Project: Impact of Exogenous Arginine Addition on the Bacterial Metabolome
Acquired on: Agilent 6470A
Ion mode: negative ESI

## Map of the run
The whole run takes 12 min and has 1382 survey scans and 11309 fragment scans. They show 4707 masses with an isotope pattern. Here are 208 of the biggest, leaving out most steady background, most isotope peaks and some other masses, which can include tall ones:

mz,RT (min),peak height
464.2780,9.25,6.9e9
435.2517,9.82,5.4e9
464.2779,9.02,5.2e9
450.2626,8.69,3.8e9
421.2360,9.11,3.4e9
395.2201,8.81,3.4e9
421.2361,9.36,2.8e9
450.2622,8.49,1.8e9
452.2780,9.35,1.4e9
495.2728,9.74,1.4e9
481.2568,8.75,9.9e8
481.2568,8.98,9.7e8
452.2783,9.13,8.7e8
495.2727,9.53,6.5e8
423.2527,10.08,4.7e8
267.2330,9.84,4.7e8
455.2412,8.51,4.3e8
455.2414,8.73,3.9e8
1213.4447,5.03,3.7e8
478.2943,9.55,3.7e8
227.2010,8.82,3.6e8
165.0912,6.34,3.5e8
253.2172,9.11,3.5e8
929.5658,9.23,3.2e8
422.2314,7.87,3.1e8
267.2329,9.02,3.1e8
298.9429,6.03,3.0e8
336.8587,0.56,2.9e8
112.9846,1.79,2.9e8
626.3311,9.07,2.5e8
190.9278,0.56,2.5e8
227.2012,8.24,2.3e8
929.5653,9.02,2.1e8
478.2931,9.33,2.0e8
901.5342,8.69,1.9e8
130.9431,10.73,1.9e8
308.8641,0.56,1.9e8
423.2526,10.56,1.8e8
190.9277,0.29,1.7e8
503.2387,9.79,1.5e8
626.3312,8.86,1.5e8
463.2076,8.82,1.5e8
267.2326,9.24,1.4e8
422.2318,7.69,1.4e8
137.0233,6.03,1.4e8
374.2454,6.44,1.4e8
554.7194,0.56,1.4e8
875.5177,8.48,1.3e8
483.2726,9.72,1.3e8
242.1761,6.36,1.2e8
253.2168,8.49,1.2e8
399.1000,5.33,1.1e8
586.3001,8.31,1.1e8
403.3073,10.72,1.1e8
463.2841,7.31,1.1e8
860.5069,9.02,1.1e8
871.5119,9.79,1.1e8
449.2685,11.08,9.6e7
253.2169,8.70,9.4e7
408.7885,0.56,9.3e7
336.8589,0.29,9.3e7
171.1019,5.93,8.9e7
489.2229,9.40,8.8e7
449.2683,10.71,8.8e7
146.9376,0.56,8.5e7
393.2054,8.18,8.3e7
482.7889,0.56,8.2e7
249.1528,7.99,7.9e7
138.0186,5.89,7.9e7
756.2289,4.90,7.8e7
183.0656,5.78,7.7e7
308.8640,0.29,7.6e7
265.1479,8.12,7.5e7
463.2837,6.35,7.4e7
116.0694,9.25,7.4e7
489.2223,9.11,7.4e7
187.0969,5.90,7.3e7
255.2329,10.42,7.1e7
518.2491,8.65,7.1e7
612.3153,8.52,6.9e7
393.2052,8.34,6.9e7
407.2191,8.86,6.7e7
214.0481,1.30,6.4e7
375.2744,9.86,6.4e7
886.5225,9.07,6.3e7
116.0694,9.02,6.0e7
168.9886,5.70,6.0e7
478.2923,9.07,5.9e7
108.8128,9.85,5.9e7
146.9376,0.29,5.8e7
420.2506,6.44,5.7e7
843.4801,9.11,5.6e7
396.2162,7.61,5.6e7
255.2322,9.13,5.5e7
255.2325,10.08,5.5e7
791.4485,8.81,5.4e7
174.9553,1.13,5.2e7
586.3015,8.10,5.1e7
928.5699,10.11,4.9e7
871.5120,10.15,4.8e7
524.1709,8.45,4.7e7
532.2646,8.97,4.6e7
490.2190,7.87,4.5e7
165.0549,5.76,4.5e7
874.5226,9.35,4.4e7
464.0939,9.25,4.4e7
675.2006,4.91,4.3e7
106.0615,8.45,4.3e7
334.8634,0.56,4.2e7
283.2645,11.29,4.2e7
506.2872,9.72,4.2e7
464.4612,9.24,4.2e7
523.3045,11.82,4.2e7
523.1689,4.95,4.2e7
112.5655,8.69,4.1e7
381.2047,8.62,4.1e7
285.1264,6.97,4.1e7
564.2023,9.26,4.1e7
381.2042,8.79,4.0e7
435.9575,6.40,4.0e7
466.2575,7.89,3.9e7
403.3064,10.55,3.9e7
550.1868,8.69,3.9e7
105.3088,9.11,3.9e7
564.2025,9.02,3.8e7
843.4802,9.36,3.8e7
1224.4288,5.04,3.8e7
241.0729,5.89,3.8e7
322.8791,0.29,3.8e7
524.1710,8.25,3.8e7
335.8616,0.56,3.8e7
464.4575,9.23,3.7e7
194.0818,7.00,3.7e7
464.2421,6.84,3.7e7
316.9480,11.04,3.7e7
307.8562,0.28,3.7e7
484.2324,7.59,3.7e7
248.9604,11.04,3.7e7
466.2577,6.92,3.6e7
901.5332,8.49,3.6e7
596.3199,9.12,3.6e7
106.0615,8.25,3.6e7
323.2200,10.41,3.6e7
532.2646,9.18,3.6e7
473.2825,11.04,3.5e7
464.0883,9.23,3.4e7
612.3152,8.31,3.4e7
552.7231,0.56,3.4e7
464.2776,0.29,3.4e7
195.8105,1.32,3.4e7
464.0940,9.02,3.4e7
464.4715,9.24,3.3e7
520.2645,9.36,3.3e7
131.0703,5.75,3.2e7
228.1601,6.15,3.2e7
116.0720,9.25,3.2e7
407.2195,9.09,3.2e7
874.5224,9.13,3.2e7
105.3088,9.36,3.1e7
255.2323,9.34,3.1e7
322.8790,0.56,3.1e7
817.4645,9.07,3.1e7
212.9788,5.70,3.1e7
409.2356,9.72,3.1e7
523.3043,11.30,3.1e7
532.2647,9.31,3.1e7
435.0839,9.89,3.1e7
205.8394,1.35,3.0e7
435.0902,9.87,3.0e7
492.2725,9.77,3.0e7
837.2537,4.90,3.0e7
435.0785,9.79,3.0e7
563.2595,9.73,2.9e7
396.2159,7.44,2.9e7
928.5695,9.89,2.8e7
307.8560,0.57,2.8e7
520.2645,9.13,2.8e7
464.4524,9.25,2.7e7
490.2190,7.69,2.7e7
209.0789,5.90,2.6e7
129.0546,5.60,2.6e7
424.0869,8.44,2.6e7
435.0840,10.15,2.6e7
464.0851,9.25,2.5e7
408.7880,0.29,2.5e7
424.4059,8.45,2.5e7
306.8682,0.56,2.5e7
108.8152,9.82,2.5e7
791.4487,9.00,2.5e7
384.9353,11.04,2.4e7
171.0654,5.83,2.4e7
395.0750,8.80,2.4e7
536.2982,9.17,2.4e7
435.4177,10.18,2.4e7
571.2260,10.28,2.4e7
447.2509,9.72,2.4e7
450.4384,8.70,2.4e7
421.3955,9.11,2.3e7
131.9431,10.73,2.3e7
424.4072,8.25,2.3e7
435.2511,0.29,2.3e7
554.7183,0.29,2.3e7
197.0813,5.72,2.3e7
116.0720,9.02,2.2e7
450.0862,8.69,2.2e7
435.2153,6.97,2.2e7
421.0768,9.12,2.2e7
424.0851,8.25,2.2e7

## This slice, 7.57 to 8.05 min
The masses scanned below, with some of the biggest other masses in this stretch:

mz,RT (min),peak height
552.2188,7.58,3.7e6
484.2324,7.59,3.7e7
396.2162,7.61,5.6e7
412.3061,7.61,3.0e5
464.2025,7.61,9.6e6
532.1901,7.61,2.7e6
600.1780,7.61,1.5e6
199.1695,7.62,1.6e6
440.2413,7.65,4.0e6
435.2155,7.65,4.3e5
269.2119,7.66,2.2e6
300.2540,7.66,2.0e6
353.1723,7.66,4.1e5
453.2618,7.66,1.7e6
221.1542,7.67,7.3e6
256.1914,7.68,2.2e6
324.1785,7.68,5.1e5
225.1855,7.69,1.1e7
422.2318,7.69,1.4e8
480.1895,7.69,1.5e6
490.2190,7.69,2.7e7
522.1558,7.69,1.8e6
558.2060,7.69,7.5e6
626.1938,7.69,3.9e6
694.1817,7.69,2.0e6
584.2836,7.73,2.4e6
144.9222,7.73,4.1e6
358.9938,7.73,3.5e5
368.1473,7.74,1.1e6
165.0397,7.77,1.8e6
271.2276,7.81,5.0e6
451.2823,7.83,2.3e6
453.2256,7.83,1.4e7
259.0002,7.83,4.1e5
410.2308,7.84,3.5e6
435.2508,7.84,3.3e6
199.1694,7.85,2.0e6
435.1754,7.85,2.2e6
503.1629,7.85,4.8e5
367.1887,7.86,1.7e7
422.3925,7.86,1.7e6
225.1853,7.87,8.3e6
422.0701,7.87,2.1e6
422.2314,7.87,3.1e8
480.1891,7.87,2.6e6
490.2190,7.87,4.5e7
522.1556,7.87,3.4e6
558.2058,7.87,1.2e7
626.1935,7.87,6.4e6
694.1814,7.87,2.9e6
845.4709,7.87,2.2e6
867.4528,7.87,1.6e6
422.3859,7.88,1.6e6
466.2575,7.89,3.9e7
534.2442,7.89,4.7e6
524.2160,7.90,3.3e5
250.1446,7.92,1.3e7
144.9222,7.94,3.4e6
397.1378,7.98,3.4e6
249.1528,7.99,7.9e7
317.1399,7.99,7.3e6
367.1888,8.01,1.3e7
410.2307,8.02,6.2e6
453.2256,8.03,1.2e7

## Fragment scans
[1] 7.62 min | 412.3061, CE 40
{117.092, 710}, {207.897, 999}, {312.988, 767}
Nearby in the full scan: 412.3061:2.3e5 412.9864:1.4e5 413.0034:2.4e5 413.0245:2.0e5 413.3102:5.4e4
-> Ion formula probably C23H42NO5-. Some main peaks are unassigned, so the spectrum may be mixed. The spectrum may be mixed.

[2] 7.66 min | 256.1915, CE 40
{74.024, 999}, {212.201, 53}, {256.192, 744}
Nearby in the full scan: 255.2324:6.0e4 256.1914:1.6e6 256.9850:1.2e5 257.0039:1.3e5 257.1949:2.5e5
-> Likely N-Lauroylglycine, CCCCCCCCCCCC(=O)NCC(=O)O or a close isomer (C14H27NO3, [M-H]-).
Peak assignments: 74.024 C2H4NO2- | 212.201 C13H26NO- (CO2 lost) | 256.192 precursor

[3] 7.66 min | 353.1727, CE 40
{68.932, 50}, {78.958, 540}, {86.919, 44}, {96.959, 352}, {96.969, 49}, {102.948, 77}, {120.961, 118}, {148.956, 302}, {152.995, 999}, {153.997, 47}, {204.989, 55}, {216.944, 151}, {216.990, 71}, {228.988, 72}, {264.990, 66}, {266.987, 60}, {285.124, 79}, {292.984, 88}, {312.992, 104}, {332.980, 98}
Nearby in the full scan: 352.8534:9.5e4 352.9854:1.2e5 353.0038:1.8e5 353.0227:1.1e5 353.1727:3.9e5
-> A weak lead: LPA 12:0, C15H31O7P, [M-H]-. The spectrum may be mixed.
Peak assignments: 78.958 O3P- | 96.969 H2O4P- | 152.995 C3H6O5P- | 285.124 C14H22O4P-

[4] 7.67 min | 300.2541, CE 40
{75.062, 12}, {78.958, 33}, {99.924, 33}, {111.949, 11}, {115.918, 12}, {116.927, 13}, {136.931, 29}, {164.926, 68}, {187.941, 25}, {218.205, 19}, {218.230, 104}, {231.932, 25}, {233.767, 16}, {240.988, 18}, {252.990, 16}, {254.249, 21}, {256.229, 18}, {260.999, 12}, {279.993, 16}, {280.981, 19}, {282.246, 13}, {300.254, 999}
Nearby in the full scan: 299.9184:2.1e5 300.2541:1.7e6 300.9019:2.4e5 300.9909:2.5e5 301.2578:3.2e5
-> Ion formula probably C17H34NO3-. A better scan would help confirm this.

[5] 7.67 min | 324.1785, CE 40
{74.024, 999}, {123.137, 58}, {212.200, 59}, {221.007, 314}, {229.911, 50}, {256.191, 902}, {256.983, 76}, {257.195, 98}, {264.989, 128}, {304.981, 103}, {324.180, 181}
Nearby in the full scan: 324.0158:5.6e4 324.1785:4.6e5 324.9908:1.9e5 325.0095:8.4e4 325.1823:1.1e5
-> Appears at about the same time as scan 2, and together they fit one molecule, C14H27NO3, as [M-H]- there and [M-H+HCOONa]- here. Likely N-Lauroylglycine, CCCCCCCCCCCC(=O)NCC(=O)O or a close isomer (C14H27NO3, [M-H+HCOONa]-). Class: Carboxylic acids and derivatives. Another ion of the same compound would help confirm this.
Peak assignments: 74.024 C2H4NO2- | 212.200 C13H26NO- | 256.191 C14H26NO3- (CHNaO2 lost) | 324.180 precursor

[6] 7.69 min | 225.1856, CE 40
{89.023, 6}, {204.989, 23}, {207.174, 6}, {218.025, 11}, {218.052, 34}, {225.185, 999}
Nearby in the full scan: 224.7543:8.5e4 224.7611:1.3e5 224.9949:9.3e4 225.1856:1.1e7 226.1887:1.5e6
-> Ion formula probably C14H25O2-.

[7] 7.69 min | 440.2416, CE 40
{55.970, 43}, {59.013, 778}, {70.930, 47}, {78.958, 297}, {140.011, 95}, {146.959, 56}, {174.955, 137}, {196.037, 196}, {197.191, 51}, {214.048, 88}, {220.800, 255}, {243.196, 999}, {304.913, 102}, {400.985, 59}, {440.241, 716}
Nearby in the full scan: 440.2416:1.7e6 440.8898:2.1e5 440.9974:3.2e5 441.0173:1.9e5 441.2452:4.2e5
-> Ion formula probably C19H39NO8P-.
Peak assignments: 59.013 C2H3O2- | 78.958 O3P- | 140.011 C2H7NO4P- | 196.037 C5H11NO5P- | 197.191 C13H25O- | 214.048 C5H13NO6P- | 243.196 C14H27O3- | 440.241 precursor

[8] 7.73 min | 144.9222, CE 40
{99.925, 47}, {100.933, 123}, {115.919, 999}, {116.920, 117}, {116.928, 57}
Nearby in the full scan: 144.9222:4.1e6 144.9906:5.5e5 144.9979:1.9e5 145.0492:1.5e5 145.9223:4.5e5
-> Reads as inorganic or metal-containing ion.

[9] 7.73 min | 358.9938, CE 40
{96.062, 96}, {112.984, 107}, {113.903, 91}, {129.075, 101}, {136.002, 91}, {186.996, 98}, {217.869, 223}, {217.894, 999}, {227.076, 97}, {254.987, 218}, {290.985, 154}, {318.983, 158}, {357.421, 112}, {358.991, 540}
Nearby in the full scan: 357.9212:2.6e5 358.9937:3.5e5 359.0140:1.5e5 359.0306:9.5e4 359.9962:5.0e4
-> Reads as inorganic or metal-containing ion.

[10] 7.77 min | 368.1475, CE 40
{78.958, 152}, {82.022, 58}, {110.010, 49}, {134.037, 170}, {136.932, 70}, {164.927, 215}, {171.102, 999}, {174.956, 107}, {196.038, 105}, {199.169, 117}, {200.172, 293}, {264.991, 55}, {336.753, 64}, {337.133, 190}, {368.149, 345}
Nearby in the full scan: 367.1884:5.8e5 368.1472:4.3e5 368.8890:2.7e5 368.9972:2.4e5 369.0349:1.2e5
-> A weak lead: LPE 9:1;O, C14H28NO8P, [M-H]-. A better scan would help confirm this.
Peak assignments: 78.958 O3P- | 110.010 CH4NO5- | 171.102 C9H15O3- | 196.038 C5H11NO5P- | 199.169 C12H23O2- | 368.149 precursor

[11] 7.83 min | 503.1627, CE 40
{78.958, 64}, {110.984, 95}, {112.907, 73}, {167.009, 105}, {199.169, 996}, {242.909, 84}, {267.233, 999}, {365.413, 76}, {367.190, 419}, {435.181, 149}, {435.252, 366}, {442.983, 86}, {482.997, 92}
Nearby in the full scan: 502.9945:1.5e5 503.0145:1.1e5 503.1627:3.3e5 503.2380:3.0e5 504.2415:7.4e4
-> Tentative formulas, best first: C17H32N2O13P-, score 0.12. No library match. The spectrum may be mixed.

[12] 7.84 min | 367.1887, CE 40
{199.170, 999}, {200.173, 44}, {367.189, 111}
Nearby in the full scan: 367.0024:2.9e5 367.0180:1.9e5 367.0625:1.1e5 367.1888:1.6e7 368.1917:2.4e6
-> C16H32O7P-; most likely C16H33O7P as [M-H]-. No structure assigned.
Ranked candidates for C16H33O7P [M-H]-: CCCCCCCCCCCC(=O)OCC(O)COP(=O)(O)OC (in silico), p=0.14 | (2-methoxy-3-phosphonooxypropyl) dodecanoate, CCCCCCCCCCCC(=O)OCC(COP(=O)(O)O)OC, p=0.08 | CCCCCCCCCCCC(=O)OC(CO)COP(=O)(O)OC (in silico), p=0.05 | something else, p=0.73
Peak assignments: 199.170 C12H23O2- | 367.189 precursor

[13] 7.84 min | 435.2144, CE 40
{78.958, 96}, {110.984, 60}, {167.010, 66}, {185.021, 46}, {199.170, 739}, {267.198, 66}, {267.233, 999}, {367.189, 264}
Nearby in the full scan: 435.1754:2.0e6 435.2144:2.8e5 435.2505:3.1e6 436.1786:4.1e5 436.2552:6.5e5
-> The ion is C20H36O8P-. Another ion of the same compound would help confirm this.
Peak assignments: 78.958 O3P- | 110.984 CH4O4P- | 167.010 C4H8O5P- | 185.021 C4H10O6P- | 199.170 C12H23O2- | 267.233 C17H31O2- | 367.189 C16H32O7P- (C4H4O lost)

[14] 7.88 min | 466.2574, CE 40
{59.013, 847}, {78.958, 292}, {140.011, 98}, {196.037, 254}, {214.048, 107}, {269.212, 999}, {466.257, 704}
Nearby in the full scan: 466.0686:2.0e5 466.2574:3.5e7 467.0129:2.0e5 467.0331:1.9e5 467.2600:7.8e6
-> The ion is C21H41NO8P-.
Peak assignments: 59.013 C2H3O2- | 78.958 O3P- | 140.011 C2H7NO4P- | 196.037 C5H11NO5P- | 214.048 C5H13NO6P- | 269.212 C16H29O3- | 466.257 precursor

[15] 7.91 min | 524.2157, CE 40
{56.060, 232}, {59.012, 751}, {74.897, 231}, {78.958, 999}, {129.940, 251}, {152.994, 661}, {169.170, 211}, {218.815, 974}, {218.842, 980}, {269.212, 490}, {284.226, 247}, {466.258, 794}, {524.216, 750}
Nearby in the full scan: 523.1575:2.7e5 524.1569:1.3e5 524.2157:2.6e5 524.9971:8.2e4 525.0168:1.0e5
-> Formula: undetermined. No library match.

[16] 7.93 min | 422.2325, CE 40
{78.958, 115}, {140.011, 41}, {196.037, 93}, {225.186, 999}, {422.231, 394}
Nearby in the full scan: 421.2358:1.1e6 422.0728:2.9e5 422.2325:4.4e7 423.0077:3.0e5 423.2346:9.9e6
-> Lipid: LPE 14:1 (C19H38NO7P, [M-H]-). The chain is known only by its carbons and double bonds.
Peak assignments: 78.958 O3P- | 140.011 C2H7NO4P- | 196.037 C5H11NO5P- | 225.186 C14H25O2- | 422.231 precursor

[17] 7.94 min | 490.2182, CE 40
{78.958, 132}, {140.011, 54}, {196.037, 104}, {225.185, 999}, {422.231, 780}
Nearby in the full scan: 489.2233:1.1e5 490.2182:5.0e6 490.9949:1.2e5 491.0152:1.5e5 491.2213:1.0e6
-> Appears at about the same time as scan 16, and the two masses fit one molecule, C19H38NO7P, as [M-H]- there and [M-H+HCOONa]- here. A weak lead: LPE 14:1, C19H38NO7P, [M-H+HCOONa]-. Another ion of the same compound would help confirm this.
Peak assignments: 78.958 O3P- | 225.185 C14H25O2- | 422.231 C19H37NO7P- (CHNaO2 lost)

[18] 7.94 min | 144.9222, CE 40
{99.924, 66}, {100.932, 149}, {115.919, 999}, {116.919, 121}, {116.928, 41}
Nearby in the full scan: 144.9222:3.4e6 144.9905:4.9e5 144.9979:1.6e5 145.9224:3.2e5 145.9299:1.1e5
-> Reads as inorganic or metal-containing ion.

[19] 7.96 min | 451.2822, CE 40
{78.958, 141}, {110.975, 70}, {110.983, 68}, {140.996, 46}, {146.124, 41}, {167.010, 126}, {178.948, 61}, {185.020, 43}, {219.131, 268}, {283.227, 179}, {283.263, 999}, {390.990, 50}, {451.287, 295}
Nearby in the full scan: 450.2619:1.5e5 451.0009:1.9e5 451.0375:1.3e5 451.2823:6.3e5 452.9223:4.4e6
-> Tentatively CCCCCCCCCCCCCCCCCC(=O)OCC(O)COP(=O)(O)OC or a related isomer (C22H45O7P, [M-H]-). The spectrum may be mixed.
Peak assignments: 78.958 O3P- | 140.996 C2H6O5P- | 167.010 C4H8O5P- | 185.020 C4H10O6P- | 283.227 C17H31O3- | 283.263 C18H35O2-

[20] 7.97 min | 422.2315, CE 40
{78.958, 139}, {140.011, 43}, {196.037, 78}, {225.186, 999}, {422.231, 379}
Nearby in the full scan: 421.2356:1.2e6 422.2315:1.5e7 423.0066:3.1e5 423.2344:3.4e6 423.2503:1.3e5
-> Lipid: LPE 14:1 (C19H38NO7P, [M-H]-).
Peak assignments: 78.958 O3P- | 140.011 C2H7NO4P- | 196.037 C5H11NO5P- | 225.186 C14H25O2- | 422.231 precursor

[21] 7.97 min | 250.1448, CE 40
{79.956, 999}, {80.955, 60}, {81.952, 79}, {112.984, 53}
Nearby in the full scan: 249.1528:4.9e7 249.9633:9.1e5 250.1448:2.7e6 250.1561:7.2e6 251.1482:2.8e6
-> Reads as inorganic or metal-containing ion. The spectrum may be mixed.

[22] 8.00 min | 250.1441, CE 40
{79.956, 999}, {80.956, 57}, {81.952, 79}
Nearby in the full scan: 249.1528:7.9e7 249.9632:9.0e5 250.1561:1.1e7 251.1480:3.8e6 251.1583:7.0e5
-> Reads as inorganic or metal-containing ion. The spectrum may be mixed.

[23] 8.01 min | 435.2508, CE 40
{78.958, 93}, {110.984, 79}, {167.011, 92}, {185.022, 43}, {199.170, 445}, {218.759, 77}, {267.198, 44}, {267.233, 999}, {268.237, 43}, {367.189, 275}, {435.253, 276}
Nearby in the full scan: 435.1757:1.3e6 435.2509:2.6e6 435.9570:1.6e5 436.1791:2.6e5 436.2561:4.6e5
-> C21H40O7P-; most likely C21H41O7P as [M-H]-. No structure assigned.
Ranked candidates for C21H41O7P [M-H]-: CCCCCCCC=CCCCCCCCC(=O)OCC(O)COP(=O)(O)OC (in silico), p=0.14 | something else, p=0.86
Peak assignments: 78.958 O3P- | 110.984 CH4O4P- | 167.011 C4H8O5P- | 185.022 C4H10O6P- | 199.170 C12H23O2- | 267.233 C17H31O2- | 367.189 C16H32O7P- (C5H8 lost) | 435.253 precursor

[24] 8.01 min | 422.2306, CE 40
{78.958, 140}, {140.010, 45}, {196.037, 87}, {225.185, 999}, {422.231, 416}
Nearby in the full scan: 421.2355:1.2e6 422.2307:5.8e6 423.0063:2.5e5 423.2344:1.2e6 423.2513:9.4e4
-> [M-H]- of LPE 14:1, C19H38NO7P (rule-based lipid annotation).
Peak assignments: 78.958 O3P- | 140.010 C2H7NO4P- | 196.037 C5H11NO5P- | 225.185 C14H25O2- | 422.231 precursor

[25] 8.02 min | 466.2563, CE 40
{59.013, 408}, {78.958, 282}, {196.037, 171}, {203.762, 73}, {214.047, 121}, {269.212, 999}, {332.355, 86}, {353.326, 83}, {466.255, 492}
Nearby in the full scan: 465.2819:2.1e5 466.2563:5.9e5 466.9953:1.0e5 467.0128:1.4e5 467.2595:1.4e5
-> A weak lead: PE 16:0, C21H42NO8P, [M-H]-.
Peak assignments: 59.013 C2H3O2- | 78.958 O3P- | 196.037 C5H11NO5P- | 214.047 C5H13NO6P- | 269.212 C16H29O3- | 466.255 precursor

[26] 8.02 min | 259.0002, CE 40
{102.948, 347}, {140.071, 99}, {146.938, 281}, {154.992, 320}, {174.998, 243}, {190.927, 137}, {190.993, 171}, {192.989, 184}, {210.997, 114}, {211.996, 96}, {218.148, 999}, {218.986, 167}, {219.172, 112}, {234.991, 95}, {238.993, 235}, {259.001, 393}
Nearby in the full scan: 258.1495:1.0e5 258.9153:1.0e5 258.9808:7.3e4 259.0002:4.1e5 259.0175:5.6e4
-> Reads as copper adduct ion (CuC6H11N3O3Na-).

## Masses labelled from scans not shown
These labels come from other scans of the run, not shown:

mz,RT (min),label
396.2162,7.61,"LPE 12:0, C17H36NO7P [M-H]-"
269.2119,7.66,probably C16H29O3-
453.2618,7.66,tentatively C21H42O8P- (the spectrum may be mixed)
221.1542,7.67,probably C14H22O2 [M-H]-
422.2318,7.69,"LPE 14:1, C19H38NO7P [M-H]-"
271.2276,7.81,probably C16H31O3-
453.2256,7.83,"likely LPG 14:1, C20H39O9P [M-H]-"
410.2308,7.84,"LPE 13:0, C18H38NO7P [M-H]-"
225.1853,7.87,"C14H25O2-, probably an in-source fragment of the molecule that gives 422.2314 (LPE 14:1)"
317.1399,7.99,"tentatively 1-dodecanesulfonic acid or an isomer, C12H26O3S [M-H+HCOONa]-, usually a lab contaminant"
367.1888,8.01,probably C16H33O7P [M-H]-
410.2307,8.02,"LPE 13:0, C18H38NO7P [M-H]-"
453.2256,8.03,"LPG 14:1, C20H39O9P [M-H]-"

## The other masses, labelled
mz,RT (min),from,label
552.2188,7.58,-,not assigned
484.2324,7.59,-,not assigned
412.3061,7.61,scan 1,tentatively C23H42NO5- (the spectrum may be mixed)
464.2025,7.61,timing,probably [M-H+HCOONa]- of the molecule that gives 396.2162 (LPE 12:0)
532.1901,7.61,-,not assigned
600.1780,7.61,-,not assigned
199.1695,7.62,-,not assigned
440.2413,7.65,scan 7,tentatively C19H39NO8P-
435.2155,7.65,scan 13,probably C20H36O8P-
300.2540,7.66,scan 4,tentatively C17H34NO3-
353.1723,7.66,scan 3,"tentatively LPA 12:0, C15H31O7P [M-H]- (the spectrum may be mixed)"
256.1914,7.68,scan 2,"likely N-Lauroylglycine or an isomer, C14H27NO3 [M-H]-"
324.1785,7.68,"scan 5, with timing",probably [M-H+HCOONa]- of the molecule that gives 256.1914 (likely N-Lauroylglycine or an isomer)
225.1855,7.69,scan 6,tentatively C14H25O2-
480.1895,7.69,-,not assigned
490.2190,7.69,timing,probably [M-H+HCOONa]- of the molecule that gives 422.2318 (LPE 14:1)
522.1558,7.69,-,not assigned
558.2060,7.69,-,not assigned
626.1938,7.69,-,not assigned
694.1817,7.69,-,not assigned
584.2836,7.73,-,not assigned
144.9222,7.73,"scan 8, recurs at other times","probably an inorganic or metal-containing ion (perhaps background, or a peak's tail)"
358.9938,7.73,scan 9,probably an inorganic or metal-containing ion
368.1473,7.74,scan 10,"tentatively LPE 9:1;O, C14H28NO8P [M-H]-"
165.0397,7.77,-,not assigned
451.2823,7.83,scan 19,"tentatively CCCCCCCCCCCCCCCCCC(=O)OCC(O)COP(=O)(O)OC or an isomer, C22H45O7P [M-H]- (the spectrum may be mixed)"
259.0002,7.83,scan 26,probably a copper adduct ion
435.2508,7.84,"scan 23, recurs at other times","probably C21H41O7P [M-H]- (perhaps background, or a peak's tail)"
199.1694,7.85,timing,probably an in-source fragment of the molecule that gives 367.1887 (C16H33O7P)
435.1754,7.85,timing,probably [M-H+HCOONa]- of the molecule that gives 367.1887 (C16H33O7P)
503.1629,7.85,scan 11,not assigned
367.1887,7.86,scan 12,probably C16H33O7P [M-H]-
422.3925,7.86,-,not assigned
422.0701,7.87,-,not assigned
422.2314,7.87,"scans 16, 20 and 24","LPE 14:1, C19H38NO7P [M-H]-"
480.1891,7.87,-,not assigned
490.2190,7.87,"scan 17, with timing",probably [M-H+HCOONa]- of the molecule that gives 422.2314 (LPE 14:1)
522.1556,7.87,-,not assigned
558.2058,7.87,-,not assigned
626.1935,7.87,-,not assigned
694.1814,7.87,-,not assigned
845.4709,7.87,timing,probably [2M-H]- of the molecule that gives 422.2314 (LPE 14:1)
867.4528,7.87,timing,probably [2M+Na-2H]- of the molecule that gives 422.2314 (LPE 14:1)
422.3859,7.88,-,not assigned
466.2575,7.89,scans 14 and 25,"tentatively PE 16:0, C21H42NO8P [M-H]-"
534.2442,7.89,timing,probably [M-H+HCOONa]- of the molecule that gives 466.2575 (tentatively PE 16:0)
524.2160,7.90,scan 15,not assigned
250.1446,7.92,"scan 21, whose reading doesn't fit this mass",not assigned
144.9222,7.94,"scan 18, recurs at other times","probably an inorganic or metal-containing ion (perhaps background, or a peak's tail)"
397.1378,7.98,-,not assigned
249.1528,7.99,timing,"probably [M-H]- of the molecule that gives 317.1399 (tentatively 1-dodecanesulfonic acid or an isomer), usually a lab contaminant"

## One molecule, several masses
- At 7.61 min, 2 masses probably come from one molecule, LPE 12:0 (C17H36NO7P): 396.2162 [M-H]- and 464.2025 [M-H+HCOONa]-.
- At 7.68 min, 2 masses probably come from one molecule, likely N-Lauroylglycine or an isomer (C14H27NO3): 256.1914 [M-H]- and 324.1785 [M-H+HCOONa]-.
- At 7.69 min, 2 masses probably come from one molecule, LPE 14:1 (C19H38NO7P): 422.2318 [M-H]- and 490.2190 [M-H+HCOONa]-.
- At 7.86 min, 3 masses probably come from one molecule, C16H33O7P: 367.1887 [M-H]-, 435.1754 [M-H+HCOONa]- and 199.1694 fragment.
- At 7.87 min, 5 masses probably come from one molecule, LPE 14:1 (C19H38NO7P): 422.2314 [M-H]-, 490.2190 [M-H+HCOONa]-, 845.4709 [2M-H]-, 867.4528 [2M+Na-2H]- and 225.1853 fragment.
- At 7.89 min, 2 masses probably come from one molecule, tentatively PE 16:0 (C21H42NO8P): 466.2575 [M-H]- and 534.2442 [M-H+HCOONa]-.
- At 7.99 min, 2 masses probably come from one molecule, tentatively 1-dodecanesulfonic acid or an isomer (C12H26O3S), usually a lab contaminant: 317.1399 [M-H+HCOONa]- and 249.1528 [M-H]-.